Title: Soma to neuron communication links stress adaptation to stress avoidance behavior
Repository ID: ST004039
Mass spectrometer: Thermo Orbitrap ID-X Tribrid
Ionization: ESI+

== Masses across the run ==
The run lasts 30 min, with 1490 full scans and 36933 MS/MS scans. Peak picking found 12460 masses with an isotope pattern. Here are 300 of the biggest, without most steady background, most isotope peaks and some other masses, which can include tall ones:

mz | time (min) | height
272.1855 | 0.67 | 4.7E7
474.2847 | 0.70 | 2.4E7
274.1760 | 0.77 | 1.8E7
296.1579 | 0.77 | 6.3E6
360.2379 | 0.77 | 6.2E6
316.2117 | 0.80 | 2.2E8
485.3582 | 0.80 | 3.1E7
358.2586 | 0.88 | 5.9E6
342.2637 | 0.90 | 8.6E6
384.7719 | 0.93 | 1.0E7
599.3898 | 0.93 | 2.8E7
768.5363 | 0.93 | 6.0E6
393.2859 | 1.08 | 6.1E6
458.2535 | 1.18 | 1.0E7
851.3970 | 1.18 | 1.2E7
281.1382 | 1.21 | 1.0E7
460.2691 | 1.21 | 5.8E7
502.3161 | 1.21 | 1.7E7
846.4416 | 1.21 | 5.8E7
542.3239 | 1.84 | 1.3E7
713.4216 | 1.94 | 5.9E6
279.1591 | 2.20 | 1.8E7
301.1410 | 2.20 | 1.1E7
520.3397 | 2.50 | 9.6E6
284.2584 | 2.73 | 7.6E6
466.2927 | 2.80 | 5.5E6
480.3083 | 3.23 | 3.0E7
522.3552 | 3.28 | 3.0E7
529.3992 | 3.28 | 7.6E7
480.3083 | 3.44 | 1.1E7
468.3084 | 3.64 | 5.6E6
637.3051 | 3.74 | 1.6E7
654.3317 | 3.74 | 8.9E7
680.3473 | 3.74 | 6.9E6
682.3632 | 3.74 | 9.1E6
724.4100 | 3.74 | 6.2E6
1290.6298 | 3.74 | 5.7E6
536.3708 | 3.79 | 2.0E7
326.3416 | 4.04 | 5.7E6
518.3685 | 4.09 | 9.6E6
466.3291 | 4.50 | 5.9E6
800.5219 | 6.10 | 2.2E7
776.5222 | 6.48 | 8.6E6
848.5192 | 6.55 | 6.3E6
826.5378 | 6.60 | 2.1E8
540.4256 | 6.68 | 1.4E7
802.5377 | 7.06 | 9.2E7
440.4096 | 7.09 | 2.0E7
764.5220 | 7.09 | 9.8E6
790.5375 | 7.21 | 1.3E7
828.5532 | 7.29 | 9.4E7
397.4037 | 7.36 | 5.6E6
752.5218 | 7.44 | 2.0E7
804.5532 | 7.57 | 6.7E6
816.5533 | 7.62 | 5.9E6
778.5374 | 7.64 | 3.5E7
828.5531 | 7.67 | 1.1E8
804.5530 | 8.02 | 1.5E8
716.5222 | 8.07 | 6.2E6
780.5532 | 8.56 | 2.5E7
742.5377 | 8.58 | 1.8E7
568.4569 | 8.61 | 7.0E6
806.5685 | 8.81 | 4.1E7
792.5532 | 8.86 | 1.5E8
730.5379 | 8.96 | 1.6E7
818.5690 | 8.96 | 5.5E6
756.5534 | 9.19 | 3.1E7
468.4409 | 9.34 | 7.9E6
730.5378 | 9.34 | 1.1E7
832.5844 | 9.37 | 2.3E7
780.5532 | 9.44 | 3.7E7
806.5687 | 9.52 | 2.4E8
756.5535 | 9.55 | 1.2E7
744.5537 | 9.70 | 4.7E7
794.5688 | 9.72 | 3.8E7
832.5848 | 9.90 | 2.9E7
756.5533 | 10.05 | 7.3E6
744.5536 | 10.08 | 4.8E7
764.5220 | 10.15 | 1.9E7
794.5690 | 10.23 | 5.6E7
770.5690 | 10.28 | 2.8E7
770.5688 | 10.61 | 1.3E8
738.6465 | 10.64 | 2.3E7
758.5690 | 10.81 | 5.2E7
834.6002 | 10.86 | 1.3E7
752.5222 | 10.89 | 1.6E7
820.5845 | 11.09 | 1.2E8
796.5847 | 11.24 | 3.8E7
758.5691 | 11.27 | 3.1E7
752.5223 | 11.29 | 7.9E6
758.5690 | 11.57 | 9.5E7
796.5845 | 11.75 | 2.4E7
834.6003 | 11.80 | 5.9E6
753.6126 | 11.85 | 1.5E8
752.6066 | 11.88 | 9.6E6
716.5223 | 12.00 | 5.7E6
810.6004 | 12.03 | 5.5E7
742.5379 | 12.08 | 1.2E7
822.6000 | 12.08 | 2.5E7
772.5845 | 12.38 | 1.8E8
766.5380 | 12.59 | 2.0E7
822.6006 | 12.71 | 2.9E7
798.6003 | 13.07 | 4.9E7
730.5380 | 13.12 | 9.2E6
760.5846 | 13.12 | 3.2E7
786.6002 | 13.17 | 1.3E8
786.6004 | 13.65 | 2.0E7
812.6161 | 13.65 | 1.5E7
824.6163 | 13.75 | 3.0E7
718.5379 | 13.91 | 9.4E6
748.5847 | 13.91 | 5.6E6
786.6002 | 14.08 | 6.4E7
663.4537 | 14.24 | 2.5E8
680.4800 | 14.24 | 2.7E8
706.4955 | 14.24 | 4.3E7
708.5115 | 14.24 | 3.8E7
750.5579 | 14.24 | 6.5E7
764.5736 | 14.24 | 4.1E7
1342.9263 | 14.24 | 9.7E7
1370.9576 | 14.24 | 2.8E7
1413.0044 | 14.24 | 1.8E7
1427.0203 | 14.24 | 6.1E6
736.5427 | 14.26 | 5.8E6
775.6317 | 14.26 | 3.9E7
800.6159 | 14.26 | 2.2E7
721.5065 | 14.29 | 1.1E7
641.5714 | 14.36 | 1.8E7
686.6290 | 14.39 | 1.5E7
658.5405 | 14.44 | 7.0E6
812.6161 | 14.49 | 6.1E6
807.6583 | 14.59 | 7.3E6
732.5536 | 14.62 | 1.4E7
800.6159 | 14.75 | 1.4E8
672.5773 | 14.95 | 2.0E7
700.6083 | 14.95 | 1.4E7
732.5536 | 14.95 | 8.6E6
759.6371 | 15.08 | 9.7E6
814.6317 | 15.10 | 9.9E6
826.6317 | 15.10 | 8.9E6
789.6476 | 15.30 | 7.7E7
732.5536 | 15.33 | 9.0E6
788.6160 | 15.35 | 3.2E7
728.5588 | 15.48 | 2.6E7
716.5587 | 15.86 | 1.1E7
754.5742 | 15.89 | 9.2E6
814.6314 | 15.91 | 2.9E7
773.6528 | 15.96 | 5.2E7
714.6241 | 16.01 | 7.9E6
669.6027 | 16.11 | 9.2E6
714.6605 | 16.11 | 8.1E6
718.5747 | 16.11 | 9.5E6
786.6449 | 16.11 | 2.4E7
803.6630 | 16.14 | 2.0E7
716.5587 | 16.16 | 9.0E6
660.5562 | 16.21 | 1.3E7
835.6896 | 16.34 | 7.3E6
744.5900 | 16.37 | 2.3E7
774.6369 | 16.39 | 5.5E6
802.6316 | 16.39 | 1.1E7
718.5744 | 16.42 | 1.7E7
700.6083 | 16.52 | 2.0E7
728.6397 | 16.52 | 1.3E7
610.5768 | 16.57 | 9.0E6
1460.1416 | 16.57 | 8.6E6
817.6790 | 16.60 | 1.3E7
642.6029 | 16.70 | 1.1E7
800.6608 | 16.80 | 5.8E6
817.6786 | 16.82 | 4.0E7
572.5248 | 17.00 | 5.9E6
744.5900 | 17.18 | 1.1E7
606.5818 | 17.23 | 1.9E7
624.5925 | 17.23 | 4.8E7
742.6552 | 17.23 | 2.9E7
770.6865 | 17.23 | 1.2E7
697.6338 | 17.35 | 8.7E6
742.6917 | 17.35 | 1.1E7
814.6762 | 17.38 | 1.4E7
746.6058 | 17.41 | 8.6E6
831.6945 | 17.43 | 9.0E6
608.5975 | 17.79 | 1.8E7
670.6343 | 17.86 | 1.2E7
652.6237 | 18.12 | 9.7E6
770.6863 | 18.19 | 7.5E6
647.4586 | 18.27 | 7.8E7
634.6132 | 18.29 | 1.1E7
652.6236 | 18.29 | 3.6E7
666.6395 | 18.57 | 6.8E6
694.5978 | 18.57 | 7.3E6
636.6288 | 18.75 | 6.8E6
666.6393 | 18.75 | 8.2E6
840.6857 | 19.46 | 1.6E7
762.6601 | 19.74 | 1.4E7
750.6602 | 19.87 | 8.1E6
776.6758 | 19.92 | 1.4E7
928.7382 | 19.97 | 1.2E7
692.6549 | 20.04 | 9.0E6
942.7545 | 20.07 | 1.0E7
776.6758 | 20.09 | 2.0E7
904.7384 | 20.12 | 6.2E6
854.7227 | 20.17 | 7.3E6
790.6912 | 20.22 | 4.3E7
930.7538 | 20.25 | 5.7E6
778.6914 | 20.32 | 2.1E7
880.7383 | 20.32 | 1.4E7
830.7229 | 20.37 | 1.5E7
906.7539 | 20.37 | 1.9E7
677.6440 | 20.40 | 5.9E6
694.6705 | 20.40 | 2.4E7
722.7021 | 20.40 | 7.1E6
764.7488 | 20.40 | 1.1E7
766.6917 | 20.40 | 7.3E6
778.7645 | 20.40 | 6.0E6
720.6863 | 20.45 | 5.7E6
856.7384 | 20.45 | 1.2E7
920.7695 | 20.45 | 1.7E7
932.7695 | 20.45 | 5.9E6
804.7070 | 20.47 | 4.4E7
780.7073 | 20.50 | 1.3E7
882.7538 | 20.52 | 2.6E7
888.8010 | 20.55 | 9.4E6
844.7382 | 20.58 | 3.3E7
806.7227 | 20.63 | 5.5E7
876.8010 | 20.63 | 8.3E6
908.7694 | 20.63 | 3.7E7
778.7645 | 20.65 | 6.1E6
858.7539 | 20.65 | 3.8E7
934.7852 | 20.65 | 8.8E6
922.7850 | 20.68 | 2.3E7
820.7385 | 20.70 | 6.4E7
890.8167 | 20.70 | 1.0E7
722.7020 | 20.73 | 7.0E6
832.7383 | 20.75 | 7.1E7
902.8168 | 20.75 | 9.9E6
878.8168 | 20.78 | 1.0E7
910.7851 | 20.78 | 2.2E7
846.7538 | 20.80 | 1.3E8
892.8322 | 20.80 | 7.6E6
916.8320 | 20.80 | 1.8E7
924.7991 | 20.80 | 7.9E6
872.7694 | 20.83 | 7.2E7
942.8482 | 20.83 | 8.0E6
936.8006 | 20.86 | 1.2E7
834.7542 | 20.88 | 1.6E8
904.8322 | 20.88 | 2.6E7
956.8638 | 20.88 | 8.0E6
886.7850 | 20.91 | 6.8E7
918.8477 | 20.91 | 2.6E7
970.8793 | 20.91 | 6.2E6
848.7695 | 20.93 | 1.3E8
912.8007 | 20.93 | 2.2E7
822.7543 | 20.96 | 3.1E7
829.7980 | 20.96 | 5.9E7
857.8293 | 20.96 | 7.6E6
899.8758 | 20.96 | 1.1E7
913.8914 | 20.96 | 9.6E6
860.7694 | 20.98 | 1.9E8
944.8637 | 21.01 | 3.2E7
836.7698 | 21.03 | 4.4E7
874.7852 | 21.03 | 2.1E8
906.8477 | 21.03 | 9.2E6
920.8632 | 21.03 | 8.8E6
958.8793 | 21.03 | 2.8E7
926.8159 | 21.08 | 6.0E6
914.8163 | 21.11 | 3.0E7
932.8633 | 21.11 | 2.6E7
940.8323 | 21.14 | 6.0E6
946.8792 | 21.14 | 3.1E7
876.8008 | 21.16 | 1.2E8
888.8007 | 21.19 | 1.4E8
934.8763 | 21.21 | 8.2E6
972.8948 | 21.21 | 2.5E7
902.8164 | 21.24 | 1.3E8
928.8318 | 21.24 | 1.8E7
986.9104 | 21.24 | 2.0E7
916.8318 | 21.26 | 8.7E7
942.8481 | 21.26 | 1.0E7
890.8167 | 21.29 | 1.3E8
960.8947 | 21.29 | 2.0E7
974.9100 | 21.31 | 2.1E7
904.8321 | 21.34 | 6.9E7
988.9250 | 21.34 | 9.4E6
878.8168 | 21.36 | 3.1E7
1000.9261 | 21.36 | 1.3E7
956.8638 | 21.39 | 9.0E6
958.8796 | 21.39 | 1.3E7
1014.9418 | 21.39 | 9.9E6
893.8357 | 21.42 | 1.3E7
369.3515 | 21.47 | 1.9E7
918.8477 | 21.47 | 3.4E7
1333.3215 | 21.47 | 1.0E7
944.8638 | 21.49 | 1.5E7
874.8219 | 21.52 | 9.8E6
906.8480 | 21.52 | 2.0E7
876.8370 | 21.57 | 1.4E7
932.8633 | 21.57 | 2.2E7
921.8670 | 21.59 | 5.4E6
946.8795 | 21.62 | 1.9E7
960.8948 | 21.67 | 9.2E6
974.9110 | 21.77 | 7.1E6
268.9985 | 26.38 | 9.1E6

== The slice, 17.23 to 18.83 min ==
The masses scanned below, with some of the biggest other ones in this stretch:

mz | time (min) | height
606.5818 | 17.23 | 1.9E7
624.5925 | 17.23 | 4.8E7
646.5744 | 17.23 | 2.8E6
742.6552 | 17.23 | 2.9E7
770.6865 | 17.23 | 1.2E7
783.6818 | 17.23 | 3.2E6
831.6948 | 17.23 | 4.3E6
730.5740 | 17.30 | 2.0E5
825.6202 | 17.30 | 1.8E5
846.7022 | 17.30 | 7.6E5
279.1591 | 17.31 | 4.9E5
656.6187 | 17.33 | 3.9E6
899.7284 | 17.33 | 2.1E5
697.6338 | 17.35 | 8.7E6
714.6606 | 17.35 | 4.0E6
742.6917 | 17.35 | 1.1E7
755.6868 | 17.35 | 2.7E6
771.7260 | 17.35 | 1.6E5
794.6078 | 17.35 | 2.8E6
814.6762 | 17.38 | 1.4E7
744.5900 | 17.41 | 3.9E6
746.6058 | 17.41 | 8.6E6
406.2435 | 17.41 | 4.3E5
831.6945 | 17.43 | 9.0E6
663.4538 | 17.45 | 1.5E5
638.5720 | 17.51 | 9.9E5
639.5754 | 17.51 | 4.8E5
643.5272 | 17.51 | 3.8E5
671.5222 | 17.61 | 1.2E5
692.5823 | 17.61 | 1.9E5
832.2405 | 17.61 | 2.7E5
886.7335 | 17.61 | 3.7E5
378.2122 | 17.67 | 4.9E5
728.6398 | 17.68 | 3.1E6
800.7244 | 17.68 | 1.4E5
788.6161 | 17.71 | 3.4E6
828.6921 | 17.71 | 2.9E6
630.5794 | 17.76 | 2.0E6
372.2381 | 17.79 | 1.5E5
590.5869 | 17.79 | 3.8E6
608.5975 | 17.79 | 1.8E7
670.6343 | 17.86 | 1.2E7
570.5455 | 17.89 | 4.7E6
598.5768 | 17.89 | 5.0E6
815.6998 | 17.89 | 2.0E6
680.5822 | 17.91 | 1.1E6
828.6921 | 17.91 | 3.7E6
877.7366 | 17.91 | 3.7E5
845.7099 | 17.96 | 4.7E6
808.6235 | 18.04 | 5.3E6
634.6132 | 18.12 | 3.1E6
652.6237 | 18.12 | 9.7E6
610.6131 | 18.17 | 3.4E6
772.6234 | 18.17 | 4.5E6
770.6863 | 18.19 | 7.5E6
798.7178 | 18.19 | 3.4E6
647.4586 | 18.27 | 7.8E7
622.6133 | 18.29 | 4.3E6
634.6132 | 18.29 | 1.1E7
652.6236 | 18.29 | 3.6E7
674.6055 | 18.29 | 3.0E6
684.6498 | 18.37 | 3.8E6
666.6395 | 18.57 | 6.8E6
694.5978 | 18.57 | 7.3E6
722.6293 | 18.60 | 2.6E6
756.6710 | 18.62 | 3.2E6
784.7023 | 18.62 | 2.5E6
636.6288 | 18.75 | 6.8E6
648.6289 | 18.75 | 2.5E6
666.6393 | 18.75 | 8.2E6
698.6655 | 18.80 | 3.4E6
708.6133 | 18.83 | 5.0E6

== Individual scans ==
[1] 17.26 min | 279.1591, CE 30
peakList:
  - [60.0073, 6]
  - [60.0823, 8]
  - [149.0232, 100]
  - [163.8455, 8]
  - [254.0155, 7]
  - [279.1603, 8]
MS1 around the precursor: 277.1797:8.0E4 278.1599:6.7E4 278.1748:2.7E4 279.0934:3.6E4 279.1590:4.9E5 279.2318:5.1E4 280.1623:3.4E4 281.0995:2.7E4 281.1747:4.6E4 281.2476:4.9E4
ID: Best ion formula, uncertain: C16H23O4+. Likely class: Benzene and substituted derivatives.
Possible structures for C16H22O4 [M+H]+ (probability): Dibutyl phthalate, CCCCOC(=O)c1ccccc1C(=O)OCCCC 26%; Octyl hydrogen phthalate, CCCCCCCCOC(=O)c1ccccc1C(=O)O 4%; Diisobutyl phthalate, CC(C)COC(=O)c1ccccc1C(=O)OCC(C)C 3%; none of these 67%

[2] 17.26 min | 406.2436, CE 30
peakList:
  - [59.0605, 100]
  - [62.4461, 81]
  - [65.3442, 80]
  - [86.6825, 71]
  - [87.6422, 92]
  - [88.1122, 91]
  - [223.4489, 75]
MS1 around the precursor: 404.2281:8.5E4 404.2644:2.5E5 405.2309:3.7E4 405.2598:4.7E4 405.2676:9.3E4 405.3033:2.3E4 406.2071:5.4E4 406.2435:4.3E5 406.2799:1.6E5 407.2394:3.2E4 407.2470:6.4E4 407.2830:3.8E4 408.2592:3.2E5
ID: Best ion formula, uncertain: C19H36NO8+. This scan alone may not settle the call. Some main peaks are unassigned, so the spectrum may be mixed.

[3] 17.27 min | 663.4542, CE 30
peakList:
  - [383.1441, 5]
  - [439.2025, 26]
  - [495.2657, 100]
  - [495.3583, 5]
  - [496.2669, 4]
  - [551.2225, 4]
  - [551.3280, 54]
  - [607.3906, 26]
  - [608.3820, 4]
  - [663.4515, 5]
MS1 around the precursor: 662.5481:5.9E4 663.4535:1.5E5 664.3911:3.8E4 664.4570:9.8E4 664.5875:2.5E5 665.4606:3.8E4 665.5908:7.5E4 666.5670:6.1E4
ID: Losses: C4H8 (butene) to 607.3906. Level 2: Tris(2,4-di-tert-butylphenyl)phosphate | C42H63O4P | [M+H]+ | c1(C(C)(C)C)ccc(OP(=O)(Oc2ccc(C(C)(C)C)cc2C(C)(C)C)Oc2ccc(C(C)(C)C)cc2C(C)(C)C)c(C(C)(C)C)c1. Belongs to Organic phosphoric acids and derivatives.

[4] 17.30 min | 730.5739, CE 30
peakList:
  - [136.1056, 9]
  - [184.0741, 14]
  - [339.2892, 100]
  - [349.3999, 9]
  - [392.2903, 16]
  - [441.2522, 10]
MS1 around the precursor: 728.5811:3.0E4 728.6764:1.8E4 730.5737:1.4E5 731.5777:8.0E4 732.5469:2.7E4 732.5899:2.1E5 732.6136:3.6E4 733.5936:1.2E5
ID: The ion is C41H81NO7P+. Likely class: Glycerophospholipids.

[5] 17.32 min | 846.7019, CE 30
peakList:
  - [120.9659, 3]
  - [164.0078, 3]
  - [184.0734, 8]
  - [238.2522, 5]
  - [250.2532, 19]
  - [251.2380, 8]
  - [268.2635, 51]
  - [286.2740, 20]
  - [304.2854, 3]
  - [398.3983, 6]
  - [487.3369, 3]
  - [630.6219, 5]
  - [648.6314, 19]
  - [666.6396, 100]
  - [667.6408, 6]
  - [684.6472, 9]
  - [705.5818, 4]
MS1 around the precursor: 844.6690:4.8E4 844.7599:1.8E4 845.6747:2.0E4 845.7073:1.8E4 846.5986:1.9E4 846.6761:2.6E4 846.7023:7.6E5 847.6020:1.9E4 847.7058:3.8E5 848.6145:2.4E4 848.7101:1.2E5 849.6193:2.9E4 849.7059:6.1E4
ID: Fragment formulas: 666.6396 C42H84NO4+, 286.2740 C17H36NO2+, 268.2635 C17H34NO+, 250.2532 C17H32N+. C48H96NO10+; most likely C48H95NO10 as [M+H]+. No structure assigned. Likely class: Sphingolipids.

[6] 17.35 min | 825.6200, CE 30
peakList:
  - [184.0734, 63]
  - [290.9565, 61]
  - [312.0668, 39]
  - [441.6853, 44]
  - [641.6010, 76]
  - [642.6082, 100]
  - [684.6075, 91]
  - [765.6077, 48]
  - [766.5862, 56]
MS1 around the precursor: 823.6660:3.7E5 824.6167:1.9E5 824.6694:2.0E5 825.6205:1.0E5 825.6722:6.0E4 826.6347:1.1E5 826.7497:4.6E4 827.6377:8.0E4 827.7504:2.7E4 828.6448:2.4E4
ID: The ion is C47H87NO8P+. Likely class: Glycerophospholipids. The selected precursor is its M+1 isotope peak.

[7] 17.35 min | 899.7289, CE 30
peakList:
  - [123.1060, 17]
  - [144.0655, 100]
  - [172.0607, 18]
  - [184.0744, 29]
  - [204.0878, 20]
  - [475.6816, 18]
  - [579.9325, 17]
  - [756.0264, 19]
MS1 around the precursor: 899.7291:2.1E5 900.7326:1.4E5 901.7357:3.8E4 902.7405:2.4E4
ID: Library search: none. No confident formula. By mass alone: 172.0607 C7H10NO4+, 144.0655 C6H10NO3+.

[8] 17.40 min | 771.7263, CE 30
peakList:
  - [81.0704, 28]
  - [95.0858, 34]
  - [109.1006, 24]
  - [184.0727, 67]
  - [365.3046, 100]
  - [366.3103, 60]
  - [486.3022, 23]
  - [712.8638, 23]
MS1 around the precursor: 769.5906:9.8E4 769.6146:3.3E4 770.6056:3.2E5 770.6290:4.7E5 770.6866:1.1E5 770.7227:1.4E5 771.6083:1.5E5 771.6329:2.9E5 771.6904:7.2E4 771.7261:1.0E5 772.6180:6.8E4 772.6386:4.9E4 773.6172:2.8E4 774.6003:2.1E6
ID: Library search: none. No confident formula. By mass alone: 109.1006 C8H13+, 95.0858 C7H11+. The spectrum may be mixed.

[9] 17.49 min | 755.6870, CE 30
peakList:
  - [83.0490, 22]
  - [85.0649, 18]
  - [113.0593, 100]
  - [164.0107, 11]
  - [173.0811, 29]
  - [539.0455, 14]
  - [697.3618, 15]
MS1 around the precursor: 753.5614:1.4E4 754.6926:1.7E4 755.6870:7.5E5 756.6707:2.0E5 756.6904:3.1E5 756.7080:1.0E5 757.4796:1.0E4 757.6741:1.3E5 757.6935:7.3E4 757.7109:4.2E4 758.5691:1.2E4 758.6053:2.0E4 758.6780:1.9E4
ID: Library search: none. Ranked ion formulas (unconfirmed): C45H91N2O6+ 0.43. By mass alone: 113.0593 C6H9O2+, 85.0649 C5H9O+, 83.0490 C5H7O+.

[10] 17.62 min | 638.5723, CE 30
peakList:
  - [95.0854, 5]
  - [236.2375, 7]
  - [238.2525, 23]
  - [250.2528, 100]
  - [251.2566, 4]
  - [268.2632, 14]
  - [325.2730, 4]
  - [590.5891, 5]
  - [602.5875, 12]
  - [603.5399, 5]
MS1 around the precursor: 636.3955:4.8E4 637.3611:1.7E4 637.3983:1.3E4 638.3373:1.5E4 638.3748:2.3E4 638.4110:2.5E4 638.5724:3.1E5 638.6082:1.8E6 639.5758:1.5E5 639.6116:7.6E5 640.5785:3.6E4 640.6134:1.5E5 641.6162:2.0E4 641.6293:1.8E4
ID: Assigned ions: 250.2528 C17H32N+, 238.2525 C16H32N+. Best ion formula, uncertain: C39H76NO5+. Likely class: Glycerolipids. The spectrum may be mixed.

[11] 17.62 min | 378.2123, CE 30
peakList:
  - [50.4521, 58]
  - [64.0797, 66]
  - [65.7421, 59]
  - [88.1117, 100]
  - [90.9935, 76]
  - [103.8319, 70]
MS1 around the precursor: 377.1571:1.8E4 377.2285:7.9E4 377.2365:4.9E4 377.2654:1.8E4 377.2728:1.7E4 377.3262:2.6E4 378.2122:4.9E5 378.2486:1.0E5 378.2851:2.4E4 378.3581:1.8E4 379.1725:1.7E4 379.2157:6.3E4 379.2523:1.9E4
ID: Best ion formula, uncertain: C17H32NO8+. This scan alone may not settle the call. Some main peaks are unassigned, so the spectrum may be mixed.

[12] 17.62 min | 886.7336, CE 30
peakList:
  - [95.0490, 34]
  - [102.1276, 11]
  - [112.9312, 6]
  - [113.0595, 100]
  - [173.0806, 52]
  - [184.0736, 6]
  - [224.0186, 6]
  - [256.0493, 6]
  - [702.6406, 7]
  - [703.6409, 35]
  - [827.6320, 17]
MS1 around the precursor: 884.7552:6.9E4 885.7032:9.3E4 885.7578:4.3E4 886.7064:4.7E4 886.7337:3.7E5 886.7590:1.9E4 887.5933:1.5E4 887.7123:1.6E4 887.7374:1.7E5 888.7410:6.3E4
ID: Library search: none. No confident formula. By mass alone: 173.0806 C8H13O4+, 113.0595 C6H9O2+, 102.1276 C6H16N+, 95.0490 C6H7O+.

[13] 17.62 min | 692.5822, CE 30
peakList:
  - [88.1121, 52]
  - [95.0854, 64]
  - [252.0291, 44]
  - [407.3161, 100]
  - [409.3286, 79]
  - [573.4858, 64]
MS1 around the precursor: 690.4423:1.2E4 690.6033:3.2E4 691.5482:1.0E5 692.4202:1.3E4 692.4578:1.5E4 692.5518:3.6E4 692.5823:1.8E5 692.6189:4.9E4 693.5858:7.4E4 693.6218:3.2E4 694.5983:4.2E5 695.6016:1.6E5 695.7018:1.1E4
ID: Fragments: 573.4858 C37H65O4+, 407.3161 C25H43O4+, 95.0854 C7H11+. Best ion formula, uncertain: C42H78NO6+.

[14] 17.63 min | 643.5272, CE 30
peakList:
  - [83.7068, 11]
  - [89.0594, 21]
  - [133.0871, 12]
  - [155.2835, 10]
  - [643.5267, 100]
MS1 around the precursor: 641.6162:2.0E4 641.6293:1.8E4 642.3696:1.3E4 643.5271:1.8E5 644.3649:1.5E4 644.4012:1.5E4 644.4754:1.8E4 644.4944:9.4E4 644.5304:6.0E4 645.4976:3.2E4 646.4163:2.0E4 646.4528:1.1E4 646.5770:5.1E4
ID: Best ion formula, uncertain: C39H72NaO5+. Another ion of the same compound would help confirm this.

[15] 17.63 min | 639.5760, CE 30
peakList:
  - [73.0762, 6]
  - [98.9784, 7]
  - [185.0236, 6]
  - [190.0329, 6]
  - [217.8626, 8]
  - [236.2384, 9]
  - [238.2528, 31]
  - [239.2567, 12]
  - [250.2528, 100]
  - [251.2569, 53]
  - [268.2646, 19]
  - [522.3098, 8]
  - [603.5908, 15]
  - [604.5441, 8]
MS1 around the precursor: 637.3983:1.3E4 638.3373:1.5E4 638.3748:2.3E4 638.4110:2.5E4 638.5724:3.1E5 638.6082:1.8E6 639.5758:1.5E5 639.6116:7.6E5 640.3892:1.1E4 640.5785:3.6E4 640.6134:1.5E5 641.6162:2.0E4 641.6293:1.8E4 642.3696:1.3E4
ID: Best ion formula, uncertain: C39H76NO5+. The selected precursor is its M+1 isotope peak. The spectrum may be mixed.

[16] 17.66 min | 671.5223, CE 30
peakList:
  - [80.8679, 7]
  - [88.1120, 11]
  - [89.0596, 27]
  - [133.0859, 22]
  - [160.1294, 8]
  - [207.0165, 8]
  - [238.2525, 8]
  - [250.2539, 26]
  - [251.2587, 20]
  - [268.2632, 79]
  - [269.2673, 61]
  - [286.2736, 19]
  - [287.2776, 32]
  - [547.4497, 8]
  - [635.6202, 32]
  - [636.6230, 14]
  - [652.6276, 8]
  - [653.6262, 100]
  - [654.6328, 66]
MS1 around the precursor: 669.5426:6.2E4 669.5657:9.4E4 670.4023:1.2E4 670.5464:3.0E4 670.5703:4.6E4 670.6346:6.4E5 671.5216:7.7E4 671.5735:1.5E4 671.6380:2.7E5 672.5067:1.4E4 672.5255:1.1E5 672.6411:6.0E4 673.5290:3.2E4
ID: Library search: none. No confident formula. By mass alone: 133.0859 C6H13O3+, 89.0596 C4H9O2+, 88.1120 C5H14N+. Possible markers: 133.0859 (polyethylene glycol unit), 89.0596 (polyethylene glycol unit). The spectrum may be mixed.

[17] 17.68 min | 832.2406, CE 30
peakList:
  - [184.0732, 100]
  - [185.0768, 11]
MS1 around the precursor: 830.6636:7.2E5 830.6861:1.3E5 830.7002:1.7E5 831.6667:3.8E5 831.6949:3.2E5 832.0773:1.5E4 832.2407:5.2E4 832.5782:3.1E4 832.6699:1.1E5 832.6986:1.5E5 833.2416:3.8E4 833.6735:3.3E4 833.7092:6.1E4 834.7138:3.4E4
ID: Reads as siloxane background ion. This scan alone may not settle the call. The spectrum may be mixed.

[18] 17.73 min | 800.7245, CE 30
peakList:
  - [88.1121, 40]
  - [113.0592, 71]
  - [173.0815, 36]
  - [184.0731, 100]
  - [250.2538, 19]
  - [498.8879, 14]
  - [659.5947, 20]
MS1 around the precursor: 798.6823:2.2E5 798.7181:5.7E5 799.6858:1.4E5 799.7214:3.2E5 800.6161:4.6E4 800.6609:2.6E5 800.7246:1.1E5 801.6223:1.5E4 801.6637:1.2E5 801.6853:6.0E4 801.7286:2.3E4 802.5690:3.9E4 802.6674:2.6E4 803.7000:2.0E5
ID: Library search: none. No confident formula. By mass alone: 173.0815 C9H9N4+, 113.0592 C6H9O2+, 88.1121 C5H14N+. The spectrum may be mixed.

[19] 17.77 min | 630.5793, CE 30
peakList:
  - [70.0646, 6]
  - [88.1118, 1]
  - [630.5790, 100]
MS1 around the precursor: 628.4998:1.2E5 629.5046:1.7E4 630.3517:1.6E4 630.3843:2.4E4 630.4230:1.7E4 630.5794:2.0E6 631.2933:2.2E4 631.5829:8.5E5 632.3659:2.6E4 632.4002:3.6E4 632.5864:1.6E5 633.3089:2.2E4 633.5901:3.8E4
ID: [M+Na]+ of Cer 39:1;O2, C39H77NO3. Another ion of the same compound would help confirm this.

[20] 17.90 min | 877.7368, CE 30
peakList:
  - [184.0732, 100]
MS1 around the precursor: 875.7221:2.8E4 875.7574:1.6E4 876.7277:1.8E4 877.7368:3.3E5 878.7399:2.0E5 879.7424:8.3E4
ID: Best ion formula, uncertain: C49H102N2O8P+.

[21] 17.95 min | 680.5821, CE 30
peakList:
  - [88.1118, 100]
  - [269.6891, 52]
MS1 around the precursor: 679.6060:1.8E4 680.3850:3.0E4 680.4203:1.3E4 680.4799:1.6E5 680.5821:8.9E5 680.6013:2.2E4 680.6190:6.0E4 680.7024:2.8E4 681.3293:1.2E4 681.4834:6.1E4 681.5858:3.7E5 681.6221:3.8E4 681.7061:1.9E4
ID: Best ion formula, uncertain: C41H78NO6+. This scan alone may not settle the call.

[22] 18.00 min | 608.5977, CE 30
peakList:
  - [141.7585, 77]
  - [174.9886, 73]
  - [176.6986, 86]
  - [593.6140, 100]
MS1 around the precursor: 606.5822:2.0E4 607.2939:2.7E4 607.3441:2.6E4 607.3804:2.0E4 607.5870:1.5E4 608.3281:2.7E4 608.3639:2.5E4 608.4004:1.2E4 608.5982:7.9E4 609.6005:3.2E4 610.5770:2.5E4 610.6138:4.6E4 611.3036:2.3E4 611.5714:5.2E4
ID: This mass peaks at the same time as that of scan 19, and together they fit one molecule, C39H77NO3, as [M+Na]+ there and [M+H]+ here. The ion is then C39H78NO3+.

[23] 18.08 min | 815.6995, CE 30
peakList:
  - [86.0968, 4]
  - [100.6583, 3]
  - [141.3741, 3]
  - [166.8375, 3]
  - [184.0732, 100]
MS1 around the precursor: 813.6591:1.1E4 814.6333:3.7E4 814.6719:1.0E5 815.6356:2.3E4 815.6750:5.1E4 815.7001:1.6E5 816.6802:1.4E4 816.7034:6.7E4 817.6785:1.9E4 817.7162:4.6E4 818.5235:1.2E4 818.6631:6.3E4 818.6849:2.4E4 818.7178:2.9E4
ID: C47H96N2O6P+; most likely C47H95N2O6P as [M+H]+. No structure assigned. Likely class: Sphingolipids.

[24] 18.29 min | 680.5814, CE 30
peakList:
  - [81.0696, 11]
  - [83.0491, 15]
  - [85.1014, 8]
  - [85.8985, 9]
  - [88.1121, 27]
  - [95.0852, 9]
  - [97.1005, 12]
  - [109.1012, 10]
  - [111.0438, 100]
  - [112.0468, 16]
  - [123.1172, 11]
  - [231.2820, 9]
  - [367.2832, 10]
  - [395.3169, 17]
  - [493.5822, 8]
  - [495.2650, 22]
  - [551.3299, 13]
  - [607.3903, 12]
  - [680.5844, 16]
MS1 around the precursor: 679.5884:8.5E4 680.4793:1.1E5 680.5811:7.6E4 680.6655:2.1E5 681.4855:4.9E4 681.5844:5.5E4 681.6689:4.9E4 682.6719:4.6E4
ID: The ion is C41H78NO6+. Likely class: Glycerolipids. This scan alone may not settle the call. The spectrum may be mixed.

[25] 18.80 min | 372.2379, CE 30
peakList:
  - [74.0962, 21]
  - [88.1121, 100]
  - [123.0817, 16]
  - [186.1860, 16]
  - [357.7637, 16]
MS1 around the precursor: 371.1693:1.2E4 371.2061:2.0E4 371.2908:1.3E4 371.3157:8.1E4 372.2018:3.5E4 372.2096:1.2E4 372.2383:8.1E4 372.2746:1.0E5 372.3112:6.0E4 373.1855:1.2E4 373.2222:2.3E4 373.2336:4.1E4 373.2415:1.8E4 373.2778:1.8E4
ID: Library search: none. No confident formula. By mass alone: 88.1121 C5H14N+, 74.0962 C4H12N+. The spectrum may be mixed.

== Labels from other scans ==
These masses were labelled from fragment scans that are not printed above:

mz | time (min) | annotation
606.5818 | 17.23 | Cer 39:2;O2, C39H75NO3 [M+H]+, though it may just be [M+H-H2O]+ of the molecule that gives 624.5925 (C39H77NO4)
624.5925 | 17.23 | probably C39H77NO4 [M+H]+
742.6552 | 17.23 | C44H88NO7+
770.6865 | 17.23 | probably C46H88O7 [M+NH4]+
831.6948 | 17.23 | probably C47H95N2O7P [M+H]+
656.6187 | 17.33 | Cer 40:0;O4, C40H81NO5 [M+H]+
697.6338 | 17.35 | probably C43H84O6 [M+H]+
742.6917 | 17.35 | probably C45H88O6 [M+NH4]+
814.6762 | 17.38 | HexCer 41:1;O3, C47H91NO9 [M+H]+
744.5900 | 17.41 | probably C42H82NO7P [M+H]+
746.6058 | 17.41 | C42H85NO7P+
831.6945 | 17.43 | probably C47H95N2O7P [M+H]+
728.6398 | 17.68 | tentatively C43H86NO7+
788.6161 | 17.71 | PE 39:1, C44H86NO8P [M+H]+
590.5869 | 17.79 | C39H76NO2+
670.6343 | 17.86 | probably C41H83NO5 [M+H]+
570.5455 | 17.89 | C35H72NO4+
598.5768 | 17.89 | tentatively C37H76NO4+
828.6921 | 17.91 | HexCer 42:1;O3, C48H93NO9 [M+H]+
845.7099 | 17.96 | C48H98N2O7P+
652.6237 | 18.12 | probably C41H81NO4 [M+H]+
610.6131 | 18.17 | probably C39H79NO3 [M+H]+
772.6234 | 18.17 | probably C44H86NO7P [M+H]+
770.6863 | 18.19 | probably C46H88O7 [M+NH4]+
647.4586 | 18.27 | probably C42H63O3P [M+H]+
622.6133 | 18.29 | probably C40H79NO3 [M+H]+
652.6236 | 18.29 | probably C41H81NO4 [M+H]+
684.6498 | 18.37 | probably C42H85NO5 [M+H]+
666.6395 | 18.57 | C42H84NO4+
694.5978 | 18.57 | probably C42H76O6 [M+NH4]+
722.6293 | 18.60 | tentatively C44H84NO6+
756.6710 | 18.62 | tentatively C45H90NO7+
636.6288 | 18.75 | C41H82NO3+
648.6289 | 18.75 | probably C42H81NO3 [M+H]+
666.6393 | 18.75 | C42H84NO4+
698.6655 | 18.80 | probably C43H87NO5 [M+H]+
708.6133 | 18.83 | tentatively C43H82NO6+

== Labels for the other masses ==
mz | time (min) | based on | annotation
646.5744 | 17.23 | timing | probably [M+Na]+ of the molecule that gives 624.5925 (C39H77NO4)
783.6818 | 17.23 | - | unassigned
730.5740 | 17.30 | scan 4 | C41H81NO7P+
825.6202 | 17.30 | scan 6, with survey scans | probably an isotope peak of 824.6164
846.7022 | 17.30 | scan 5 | probably C48H95NO10 [M+H]+
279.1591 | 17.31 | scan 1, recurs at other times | tentatively C16H23O4+ (perhaps background, or a peak's tail)
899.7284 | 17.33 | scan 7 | unassigned
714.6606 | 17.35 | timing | probably [M+NH4]+ of the molecule that gives 697.6338 (C43H84O6)
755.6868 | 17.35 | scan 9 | unassigned
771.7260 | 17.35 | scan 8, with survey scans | probably an isotope peak of 770.7226
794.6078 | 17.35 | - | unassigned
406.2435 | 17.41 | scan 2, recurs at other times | tentatively C19H36NO8+ (the spectrum may be mixed) (perhaps background, or a peak's tail)
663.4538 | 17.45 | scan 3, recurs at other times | putatively Tris(2,4-di-tert-butylphenyl)phosphate, C42H63O4P [M+H]+, usually a lab contaminant (perhaps background, or a peak's tail)
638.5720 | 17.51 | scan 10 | tentatively C39H76NO5+ (the spectrum may be mixed)
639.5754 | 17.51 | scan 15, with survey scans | probably an isotope peak of 638.5720
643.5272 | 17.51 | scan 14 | tentatively C39H72NaO5+
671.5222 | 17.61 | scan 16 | unassigned
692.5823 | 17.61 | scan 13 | tentatively C42H78NO6+
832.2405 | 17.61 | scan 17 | probably a siloxane background ion
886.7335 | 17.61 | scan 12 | unassigned
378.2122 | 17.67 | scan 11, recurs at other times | tentatively C17H32NO8+ (the spectrum may be mixed) (perhaps background, or a peak's tail)
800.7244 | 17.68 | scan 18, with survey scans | probably an isotope peak of 798.7180
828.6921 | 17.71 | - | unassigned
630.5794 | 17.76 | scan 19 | likely Cer 39:1;O2, C39H77NO3 [M+Na]+
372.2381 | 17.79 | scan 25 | unassigned
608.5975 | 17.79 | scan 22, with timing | probably [M+H]+ of the molecule that gives 630.5794 (likely Cer 39:1;O2)
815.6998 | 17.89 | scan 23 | probably C47H95N2O6P [M+H]+
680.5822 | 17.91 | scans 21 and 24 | tentatively C41H78NO6+
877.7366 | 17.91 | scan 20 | tentatively C49H102N2O8P+
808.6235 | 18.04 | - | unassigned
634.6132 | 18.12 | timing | probably [M+H-H2O]+ of the molecule that gives 652.6237 (C41H81NO4)
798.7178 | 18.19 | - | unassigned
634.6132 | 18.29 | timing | probably [M+H-H2O]+ of the molecule that gives 652.6236 (C41H81NO4)
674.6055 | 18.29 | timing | probably [M+Na]+ of the molecule that gives 652.6236 (C41H81NO4)
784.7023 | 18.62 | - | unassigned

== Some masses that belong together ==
- At 17.23 min, 2 masses probably come from one molecule, C39H77NO4: 624.5925 [M+H]+ and 646.5744 [M+Na]+.
- At 17.35 min, 2 masses probably come from one molecule, C43H84O6: 697.6338 [M+H]+ and 714.6606 [M+NH4]+.
- At 17.76 min, 2 masses probably come from one molecule, likely Cer 39:1;O2 (C39H77NO3): 630.5794 [M+Na]+ and 608.5975 [M+H]+.
- At 18.12 min, 2 masses probably come from one molecule, C41H81NO4: 652.6237 [M+H]+ and 634.6132 [M+H-H2O]+.
- At 18.29 min, 3 masses probably come from one molecule, C41H81NO4: 652.6236 [M+H]+, 674.6055 [M+Na]+ and 634.6132 [M+H-H2O]+.